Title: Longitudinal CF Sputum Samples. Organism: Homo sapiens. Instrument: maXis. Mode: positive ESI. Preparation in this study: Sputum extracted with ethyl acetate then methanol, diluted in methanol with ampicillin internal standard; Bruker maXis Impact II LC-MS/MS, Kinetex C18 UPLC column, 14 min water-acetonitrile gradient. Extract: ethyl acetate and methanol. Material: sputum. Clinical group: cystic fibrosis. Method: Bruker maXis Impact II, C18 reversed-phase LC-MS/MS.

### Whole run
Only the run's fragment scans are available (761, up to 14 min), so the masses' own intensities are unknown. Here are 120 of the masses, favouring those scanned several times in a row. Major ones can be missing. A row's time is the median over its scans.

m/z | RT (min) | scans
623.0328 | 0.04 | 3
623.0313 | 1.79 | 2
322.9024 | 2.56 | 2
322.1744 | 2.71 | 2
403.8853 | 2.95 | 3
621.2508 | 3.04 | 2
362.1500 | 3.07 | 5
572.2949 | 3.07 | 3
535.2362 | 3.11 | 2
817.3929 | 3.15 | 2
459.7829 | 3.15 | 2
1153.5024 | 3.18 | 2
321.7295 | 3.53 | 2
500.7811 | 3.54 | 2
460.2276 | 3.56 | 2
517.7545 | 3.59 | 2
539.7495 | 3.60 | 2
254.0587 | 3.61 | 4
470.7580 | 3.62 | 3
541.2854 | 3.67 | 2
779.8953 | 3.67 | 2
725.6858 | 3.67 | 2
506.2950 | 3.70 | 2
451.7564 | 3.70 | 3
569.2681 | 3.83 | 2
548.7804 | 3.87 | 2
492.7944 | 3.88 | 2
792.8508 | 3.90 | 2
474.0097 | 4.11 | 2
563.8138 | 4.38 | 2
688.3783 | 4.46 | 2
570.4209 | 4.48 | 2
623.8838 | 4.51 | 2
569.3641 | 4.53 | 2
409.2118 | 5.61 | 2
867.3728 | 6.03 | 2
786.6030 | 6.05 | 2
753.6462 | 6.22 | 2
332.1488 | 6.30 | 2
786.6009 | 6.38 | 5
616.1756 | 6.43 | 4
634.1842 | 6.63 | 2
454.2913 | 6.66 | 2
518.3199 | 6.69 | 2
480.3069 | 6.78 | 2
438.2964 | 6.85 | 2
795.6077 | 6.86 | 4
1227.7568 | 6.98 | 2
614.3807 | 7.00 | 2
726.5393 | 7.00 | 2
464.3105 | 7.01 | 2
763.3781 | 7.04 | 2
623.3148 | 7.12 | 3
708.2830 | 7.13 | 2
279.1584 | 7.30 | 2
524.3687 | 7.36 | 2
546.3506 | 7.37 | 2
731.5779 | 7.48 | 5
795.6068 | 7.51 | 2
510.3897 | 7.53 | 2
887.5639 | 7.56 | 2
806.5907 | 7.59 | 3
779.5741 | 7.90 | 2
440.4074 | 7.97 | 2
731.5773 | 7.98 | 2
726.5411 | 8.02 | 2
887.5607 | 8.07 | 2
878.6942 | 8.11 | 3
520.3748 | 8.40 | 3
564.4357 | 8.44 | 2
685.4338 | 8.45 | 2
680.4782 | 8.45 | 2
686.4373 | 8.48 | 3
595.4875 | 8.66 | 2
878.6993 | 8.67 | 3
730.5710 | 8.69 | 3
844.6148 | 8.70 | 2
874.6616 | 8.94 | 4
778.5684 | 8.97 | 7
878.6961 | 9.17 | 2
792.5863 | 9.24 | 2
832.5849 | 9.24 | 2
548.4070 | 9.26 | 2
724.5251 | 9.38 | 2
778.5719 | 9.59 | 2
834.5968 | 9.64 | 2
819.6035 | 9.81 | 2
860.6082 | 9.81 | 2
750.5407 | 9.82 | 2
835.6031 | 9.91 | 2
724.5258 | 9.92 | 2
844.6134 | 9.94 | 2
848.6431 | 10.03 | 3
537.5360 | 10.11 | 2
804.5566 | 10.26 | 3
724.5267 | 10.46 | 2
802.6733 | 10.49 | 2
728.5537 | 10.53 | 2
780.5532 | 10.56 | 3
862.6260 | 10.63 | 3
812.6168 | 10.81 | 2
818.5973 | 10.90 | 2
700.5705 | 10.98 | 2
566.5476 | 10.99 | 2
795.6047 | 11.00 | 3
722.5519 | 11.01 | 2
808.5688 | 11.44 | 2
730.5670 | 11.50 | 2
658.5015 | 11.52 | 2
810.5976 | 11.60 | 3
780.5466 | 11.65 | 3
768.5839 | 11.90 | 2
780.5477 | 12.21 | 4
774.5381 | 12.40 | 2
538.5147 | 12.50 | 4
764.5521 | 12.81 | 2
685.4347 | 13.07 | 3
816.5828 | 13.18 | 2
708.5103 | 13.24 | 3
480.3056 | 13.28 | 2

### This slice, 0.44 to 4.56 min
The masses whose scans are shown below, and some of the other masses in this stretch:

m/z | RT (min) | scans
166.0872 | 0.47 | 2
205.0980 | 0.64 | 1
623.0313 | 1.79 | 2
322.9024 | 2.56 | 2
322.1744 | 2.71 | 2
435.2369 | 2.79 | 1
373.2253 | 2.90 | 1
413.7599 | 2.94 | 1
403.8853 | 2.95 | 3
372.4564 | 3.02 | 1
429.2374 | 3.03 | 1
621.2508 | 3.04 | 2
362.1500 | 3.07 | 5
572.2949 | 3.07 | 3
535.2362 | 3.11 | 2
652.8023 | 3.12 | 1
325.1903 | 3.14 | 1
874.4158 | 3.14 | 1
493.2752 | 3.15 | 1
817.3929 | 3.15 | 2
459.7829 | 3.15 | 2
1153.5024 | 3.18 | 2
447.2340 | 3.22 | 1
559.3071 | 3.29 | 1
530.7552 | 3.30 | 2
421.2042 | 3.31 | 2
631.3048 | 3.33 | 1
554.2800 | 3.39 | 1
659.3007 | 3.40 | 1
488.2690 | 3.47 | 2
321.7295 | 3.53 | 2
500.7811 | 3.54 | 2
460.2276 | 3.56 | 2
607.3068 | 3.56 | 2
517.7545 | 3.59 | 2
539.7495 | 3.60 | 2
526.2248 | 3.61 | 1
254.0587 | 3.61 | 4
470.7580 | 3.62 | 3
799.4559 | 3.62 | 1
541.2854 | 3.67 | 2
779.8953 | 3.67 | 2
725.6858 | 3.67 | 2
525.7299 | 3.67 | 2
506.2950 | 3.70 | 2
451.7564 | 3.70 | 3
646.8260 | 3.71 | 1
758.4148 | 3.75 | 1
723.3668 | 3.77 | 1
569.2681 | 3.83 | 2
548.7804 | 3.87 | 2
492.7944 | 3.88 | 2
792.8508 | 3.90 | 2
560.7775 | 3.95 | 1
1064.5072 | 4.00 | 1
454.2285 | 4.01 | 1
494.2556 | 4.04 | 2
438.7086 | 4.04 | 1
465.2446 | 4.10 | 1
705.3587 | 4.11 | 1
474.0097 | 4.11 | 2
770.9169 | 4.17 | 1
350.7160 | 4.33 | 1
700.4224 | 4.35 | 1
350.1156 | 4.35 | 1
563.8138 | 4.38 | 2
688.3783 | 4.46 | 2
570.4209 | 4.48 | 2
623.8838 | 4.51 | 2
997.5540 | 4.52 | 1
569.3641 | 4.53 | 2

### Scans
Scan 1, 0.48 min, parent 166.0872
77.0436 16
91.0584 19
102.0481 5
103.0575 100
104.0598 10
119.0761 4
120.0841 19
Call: Best ion formula, uncertain: C9H12NO2+. Much of the strong signal is not assigned to this ion.

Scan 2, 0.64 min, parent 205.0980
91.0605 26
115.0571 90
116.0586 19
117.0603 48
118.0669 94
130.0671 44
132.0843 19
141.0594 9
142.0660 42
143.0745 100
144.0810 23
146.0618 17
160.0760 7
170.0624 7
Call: Likely formula C11H12N2O2 ([M+H]+, ion C11H13N2O2+). Much of the strong signal is not assigned to this ion.

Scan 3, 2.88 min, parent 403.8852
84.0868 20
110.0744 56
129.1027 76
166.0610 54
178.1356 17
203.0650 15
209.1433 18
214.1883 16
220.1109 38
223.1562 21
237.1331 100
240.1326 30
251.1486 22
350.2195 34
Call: No annotation.

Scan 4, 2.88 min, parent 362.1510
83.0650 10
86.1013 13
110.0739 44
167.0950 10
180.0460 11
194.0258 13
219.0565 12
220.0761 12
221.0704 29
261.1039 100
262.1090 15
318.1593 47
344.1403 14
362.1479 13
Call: [M+H]+ of C18H20FN3O4, probably Levofloxacin, CC1COc2c(N3CCN(C)CC3)c(F)cc3c(=O)c(C(=O)O)cn1c23.
Ranked candidates for C18H20FN3O4 [M+H]+:
Levofloxacin, CC1COc2c(N3CCN(C)CC3)c(F)cc3c(=O)c(C(=O)O)cn1c23: 0.78
CC1COc2c(N3CCN(C)CC3)c(F)cn3c(=O)c(C(=O)O)cc1c23: 0.06
CC1C(C(=O)O)Oc2c(N3CCN(C)CC3)c(F)cc3c(=O)ccn1c23: 0.05
CC1COc2c(F)c(N3CCN(C)CC3)cc3c(=O)c(C(=O)O)cn1c23: 0.03
other: 0.08
Fragment ions:
m/z 180.0460 C9H7FNO2+
m/z 194.0258 C9H5FNO3+
m/z 219.0565 C11H8FN2O2+
m/z 221.0704 C11H10FN2O2+
m/z 318.1593 C17H21FN3O2+
m/z 344.1403 C18H19FN3O3+
m/z 362.1479 C18H21FN3O4+ (precursor)

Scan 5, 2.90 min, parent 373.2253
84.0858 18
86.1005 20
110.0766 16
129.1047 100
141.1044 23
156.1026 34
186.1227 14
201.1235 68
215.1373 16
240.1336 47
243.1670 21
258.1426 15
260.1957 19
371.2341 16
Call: By mass alone: 156.1026 C8H14NO2+.

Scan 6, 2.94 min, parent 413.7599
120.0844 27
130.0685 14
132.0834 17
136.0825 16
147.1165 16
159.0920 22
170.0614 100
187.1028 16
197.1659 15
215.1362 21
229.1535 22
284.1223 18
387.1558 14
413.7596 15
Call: By mass alone: 147.1165 C11H15+.

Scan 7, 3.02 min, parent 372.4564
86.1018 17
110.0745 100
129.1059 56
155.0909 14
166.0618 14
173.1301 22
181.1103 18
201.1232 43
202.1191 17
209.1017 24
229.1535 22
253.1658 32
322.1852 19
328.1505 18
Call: Not annotated.

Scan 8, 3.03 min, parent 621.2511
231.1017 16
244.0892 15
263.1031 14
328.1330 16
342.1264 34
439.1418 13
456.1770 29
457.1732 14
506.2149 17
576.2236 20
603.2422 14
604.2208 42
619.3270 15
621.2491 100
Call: Precursor loses H2O to 603.2422.

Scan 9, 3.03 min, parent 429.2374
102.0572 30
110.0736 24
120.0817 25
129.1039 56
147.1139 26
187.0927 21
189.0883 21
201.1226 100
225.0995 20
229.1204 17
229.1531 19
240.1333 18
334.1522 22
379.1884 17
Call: Best ion formula, uncertain: C19H33N4O7+. This scan alone may not settle the call.
Fragment ions:
m/z 120.0817 C8H10N+
m/z 147.1139 C6H15N2O2+
m/z 201.1226 C9H17N2O3+
m/z 229.1531 C11H21N2O3+
m/z 240.1333 C11H18N3O3+

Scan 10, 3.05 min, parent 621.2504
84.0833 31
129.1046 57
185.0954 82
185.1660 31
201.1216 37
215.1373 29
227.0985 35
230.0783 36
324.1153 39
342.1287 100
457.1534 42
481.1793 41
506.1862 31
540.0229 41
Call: Best ion formula, uncertain: C27H37N6O11+. This scan alone may not settle the call.
Ranked candidates for C27H36N6O11 [M+H]+:
NC(=O)CC(NC(=O)C(CCC(=O)O)NC(=O)C1CCCN1C(=O)C(N)CC(=O)O)C(=O)NC(Cc1ccccc1)C(=O)O: 0.38
other: 0.62
Fragment ions:
m/z 185.0954 C13H13O+
m/z 185.1660 C10H21N2O+
m/z 215.1373 C10H19N2O3+
m/z 227.0985 C5H15N4O6+
m/z 342.1287 C14H20N3O7+
m/z 481.1793 C22H29N2O10+
m/z 506.1862 C22H28N5O9+

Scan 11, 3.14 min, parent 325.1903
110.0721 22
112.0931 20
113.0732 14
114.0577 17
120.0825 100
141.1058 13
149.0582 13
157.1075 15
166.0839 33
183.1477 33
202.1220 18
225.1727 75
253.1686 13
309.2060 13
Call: Best ion formula, uncertain: C20H25N2O2+. Much of the strong signal is not assigned to this ion.

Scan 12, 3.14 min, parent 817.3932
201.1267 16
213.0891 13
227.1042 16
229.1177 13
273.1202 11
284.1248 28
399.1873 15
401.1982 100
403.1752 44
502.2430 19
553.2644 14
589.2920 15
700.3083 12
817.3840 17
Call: Unknown.

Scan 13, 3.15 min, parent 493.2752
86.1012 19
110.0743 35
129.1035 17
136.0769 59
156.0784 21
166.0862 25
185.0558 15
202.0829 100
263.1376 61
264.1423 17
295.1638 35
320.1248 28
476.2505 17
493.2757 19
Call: Best ion formula, uncertain: C23H37N6O6+. This ion alone may not settle the call.
Fragment ions:
m/z 166.0862 C9H12NO2+
m/z 263.1376 C14H19N2O3+
m/z 295.1638 C15H23N2O4+
m/z 476.2505 C23H34N5O6+
m/z 493.2757 C23H37N6O6+ (precursor)

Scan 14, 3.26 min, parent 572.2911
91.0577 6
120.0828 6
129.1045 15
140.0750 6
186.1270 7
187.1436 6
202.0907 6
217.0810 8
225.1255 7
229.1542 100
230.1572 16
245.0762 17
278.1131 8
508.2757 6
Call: Likely formula C25H41N5O10 ([M+H]+, ion C25H42N5O10+). This scan alone may not settle the call.
Fragment ions:
m/z 186.1270 C13H16N+
m/z 187.1436 C9H19N2O2+
m/z 217.0810 C8H13N2O5+
m/z 229.1542 C11H21N2O3+
m/z 245.0762 C9H13N2O6+
m/z 278.1131 C13H16N3O4+
m/z 508.2757 C24H38N5O7+

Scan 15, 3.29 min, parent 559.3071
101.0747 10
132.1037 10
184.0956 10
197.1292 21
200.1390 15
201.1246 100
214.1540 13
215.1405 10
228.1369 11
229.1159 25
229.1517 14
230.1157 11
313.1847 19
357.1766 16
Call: Best ion formula, uncertain: C24H43N6O9+. This scan alone may not settle the call.
Fragment ions:
m/z 184.0956 C9H14NO3+
m/z 197.1292 C10H17N2O2+
m/z 200.1390 C9H18N3O2+
m/z 201.1246 C9H17N2O3+
m/z 214.1540 C10H20N3O2+
m/z 228.1369 C15H18NO+
m/z 357.1766 C15H25N4O6+

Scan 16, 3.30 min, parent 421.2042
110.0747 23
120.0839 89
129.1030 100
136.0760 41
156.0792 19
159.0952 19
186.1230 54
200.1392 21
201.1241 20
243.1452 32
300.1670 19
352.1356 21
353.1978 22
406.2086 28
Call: By mass alone: 129.1030 C6H13N2O+.

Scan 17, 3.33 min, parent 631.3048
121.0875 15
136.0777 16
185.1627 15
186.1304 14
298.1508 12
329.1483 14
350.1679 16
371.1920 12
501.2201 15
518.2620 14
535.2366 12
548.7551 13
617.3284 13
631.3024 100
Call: Likely formula C28H44N6O9 ([M+Na]+, ion C28H44N6NaO9+). This ion alone may not settle the call.
Fragment ions:
m/z 186.1304 C5H17N5NaO+
m/z 631.3024 C28H44N6NaO9+ (precursor)

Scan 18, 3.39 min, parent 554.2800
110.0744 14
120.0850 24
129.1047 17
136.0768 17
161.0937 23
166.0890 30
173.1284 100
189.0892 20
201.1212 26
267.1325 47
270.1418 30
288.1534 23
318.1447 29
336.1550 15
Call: Best ion formula, uncertain: C25H40N5O9+.
Ranked candidates for C25H39N5O9 [M+H]+:
CC(C)C(NC(=O)C(NC(=O)C(N)CO)C(C)O)C(=O)NC(C(=O)NC(Cc1ccccc1)C(=O)O)C(C)O (in silico): 0.05
CC(C)CC(NC(=O)C(CO)NC(=O)C(N)Cc1ccccc1)C(=O)NC(CO)C(=O)NC(C(=O)O)C(C)O: 0.04
CCC(C)C(NC(=O)C(N)CO)C(=O)NC(C(=O)NC(CO)C(=O)NC(Cc1ccccc1)C(=O)O)C(C)O (in silico): 0.03
other: 0.88
Fragment ions:
m/z 136.0768 C8H10NO+
m/z 173.1284 C8H17N2O2+
m/z 267.1325 C13H19N2O4+
m/z 288.1534 C12H22N3O5+
m/z 318.1447 C16H20N3O4+
m/z 336.1550 C16H22N3O5+

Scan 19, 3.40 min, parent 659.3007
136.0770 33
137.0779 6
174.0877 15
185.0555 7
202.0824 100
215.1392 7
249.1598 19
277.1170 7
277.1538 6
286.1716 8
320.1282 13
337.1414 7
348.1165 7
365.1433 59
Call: Likely formula C31H42N6O10 ([M+H]+, ion C31H43N6O10+).
Ranked candidates for C31H42N6O10 [M+H]+:
CC(C)CC(NC(=O)C(Cc1ccc(O)cc1)NC(=O)C(CC(N)=O)NC(=O)C(N)CO)C(=O)NC(Cc1ccc(O)cc1)C(=O)O (in silico): 0.11
other: 0.89
Fragment ions:
m/z 174.0877 C6H12N3O3+
m/z 202.0824 C7H12N3O4+
m/z 215.1392 C10H19N2O3+
m/z 249.1598 C14H21N2O2+
m/z 277.1538 C15H21N2O3+
m/z 286.1716 C8H24N5O6+

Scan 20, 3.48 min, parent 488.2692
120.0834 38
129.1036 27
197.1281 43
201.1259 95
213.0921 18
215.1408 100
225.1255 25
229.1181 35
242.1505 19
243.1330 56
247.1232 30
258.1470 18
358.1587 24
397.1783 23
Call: Likely formula C21H37N5O8 ([M+H]+, ion C21H38N5O8+). This scan alone may not settle the call.
Fragment ions:
m/z 197.1281 C10H17N2O2+
m/z 201.1259 C14H17O+
m/z 213.0921 C14H13O2+
m/z 229.1181 C10H17N2O4+
m/z 242.1505 C11H20N3O3+
m/z 243.1330 C11H19N2O4+
m/z 247.1232 C17H15N2+
m/z 258.1470 C16H20NO2+
m/z 358.1587 C15H24N3O7+

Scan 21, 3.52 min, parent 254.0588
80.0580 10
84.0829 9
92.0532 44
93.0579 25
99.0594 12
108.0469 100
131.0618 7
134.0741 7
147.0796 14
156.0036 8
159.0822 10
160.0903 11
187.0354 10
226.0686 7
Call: Likely formula C10H11N3O3S ([M+H]+, ion C10H12N3O3S+).

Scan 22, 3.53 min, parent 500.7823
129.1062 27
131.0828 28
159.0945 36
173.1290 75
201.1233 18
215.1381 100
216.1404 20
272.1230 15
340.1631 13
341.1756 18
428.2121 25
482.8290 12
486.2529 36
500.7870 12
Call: No annotation.

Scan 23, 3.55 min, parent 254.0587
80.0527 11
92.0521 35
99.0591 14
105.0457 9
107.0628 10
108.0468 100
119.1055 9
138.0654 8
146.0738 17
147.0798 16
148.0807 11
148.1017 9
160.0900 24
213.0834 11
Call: Likely formula C10H11N3O3S ([M+H]+, ion C10H12N3O3S+).

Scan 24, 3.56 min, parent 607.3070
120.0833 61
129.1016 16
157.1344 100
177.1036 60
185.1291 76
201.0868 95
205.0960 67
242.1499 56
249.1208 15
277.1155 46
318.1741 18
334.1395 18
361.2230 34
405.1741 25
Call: Likely formula C28H42N6O9 ([M+H]+, ion C28H43N6O9+). This scan alone may not settle the call.
Fragment ions:
m/z 129.1016 C6H13N2O+
m/z 157.1344 C8H17N2O+
m/z 185.1291 C9H17N2O2+
m/z 205.0960 C11H13N2O2+
m/z 242.1499 C11H20N3O3+
m/z 318.1741 C12H24N5O5+
m/z 334.1395 C16H20N3O5+

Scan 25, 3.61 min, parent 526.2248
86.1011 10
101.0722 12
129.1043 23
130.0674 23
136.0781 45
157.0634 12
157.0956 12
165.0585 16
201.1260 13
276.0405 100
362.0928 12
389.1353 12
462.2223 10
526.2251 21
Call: Likely formula C26H31N5O7 ([M+H]+, ion C26H32N5O7+). This scan alone may not settle the call.
Ranked candidates for C26H31N5O7 [M+H]+:
CC(O)C(NC(=O)CN)C(=O)NC(Cc1c[nH]c2ccccc12)C(=O)NC(Cc1ccc(O)cc1)C(=O)O (in silico): 0.12
other: 0.88
Fragment ions:
m/z 157.0634 C11H9O+
m/z 201.1260 C14H17O+
m/z 526.2251 C26H32N5O7+ (precursor)

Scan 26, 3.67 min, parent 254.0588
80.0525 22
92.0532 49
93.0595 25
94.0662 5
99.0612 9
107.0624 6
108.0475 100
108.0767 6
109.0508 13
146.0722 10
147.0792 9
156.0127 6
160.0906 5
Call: Composition C10H12N3O3S+; not identified further.

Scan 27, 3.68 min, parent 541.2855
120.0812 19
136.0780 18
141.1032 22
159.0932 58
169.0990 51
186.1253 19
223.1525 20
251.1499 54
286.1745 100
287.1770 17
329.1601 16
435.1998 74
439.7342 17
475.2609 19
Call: By mass alone: 141.1032 C7H13N2O+, 120.0812 C8H10N+.

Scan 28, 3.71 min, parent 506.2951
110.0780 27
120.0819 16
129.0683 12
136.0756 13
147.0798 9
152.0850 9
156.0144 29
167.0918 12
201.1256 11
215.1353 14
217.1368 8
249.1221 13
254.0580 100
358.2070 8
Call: Likely formula C25H39N5O6 ([M+H]+, ion C25H40N5O6+). This scan alone may not settle the call.
Fragment ions:
m/z 120.0819 C8H10N+
m/z 129.0683 C10H9+
m/z 136.0756 C8H10NO+
m/z 147.0798 C10H11O+
m/z 249.1221 C13H17N2O3+
m/z 358.2070 C15H28N5O5+

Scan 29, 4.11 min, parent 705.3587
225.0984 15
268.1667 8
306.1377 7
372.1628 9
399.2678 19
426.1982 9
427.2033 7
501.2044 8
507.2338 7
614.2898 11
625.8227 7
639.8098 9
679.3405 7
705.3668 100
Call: Unknown.

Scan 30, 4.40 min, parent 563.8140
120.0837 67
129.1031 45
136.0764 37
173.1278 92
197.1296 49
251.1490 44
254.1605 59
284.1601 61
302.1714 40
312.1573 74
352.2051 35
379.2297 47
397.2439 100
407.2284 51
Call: By mass alone: 136.0764 C8H10NO+, 129.1031 C6H13N2O+.

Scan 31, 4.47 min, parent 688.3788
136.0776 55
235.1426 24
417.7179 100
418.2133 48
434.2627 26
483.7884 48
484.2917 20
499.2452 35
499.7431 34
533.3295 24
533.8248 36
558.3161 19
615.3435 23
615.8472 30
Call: Not annotated.

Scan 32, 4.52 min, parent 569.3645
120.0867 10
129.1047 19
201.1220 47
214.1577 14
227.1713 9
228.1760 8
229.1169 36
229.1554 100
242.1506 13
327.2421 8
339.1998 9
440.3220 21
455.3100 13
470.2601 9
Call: Best ion formula, uncertain: C27H49N6O7+. This scan alone may not settle the call.
Fragment ions:
m/z 201.1220 C9H17N2O3+
m/z 214.1577 C15H20N+
m/z 228.1760 C16H22N+
m/z 229.1554 C11H21N2O3+
m/z 327.2421 C21H31N2O+
m/z 440.3220 C22H42N5O4+
m/z 470.2601 C21H36N5O7+

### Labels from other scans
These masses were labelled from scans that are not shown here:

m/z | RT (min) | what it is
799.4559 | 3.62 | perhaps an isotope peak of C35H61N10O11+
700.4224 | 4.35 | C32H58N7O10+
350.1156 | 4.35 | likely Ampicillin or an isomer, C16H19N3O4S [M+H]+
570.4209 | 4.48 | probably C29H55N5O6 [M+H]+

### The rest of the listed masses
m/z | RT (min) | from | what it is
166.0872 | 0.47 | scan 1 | tentatively C9H12NO2+ (the spectrum may be mixed)
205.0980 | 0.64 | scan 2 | probably C11H12N2O2 [M+H]+ (the spectrum may be mixed)
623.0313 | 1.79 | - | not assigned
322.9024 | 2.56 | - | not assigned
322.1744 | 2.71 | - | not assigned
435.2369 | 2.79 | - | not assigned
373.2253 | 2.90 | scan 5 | not assigned
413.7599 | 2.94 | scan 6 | not assigned
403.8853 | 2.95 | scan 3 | not assigned
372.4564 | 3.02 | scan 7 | not assigned
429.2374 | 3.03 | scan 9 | tentatively C19H33N4O7+
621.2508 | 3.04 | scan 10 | tentatively C27H37N6O11+
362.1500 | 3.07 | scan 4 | likely Levofloxacin, C18H20FN3O4 [M+H]+
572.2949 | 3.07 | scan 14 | probably C25H41N5O10 [M+H]+
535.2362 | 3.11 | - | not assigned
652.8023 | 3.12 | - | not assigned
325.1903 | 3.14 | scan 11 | tentatively C20H25N2O2+ (the spectrum may be mixed)
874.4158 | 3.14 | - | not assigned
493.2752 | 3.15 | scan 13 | tentatively C23H37N6O6+
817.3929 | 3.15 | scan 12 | not assigned
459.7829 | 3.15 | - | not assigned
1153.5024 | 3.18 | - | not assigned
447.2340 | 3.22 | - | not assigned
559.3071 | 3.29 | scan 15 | tentatively C24H43N6O9+
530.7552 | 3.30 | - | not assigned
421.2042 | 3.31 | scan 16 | not assigned
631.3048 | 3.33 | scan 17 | probably C28H44N6O9 [M+Na]+
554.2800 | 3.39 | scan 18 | tentatively C25H40N5O9+
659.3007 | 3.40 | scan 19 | probably C31H42N6O10 [M+H]+
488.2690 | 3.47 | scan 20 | probably C21H37N5O8 [M+H]+
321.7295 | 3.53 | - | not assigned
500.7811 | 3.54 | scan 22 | not assigned
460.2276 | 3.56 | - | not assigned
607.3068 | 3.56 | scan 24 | probably C28H42N6O9 [M+H]+
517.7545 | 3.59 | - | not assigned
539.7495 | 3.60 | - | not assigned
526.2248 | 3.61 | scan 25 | probably C26H31N5O7 [M+H]+
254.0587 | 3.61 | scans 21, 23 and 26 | probably C10H11N3O3S [M+H]+
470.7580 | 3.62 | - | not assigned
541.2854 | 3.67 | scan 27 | not assigned
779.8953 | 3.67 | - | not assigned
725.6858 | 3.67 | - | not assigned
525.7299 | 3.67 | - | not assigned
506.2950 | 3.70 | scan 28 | probably C25H39N5O6 [M+H]+
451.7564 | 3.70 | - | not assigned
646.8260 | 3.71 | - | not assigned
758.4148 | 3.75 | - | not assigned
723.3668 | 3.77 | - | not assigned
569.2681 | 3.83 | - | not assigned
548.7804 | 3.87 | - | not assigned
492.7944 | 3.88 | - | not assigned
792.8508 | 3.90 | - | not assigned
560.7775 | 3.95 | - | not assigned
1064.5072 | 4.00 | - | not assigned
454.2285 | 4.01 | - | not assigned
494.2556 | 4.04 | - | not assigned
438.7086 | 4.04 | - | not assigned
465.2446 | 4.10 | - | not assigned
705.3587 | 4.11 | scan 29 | not assigned
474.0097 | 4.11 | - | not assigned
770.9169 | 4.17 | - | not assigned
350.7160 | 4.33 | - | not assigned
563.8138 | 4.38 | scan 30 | not assigned
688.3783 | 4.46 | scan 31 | not assigned
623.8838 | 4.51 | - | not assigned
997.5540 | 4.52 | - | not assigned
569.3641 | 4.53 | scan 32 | tentatively C27H49N6O7+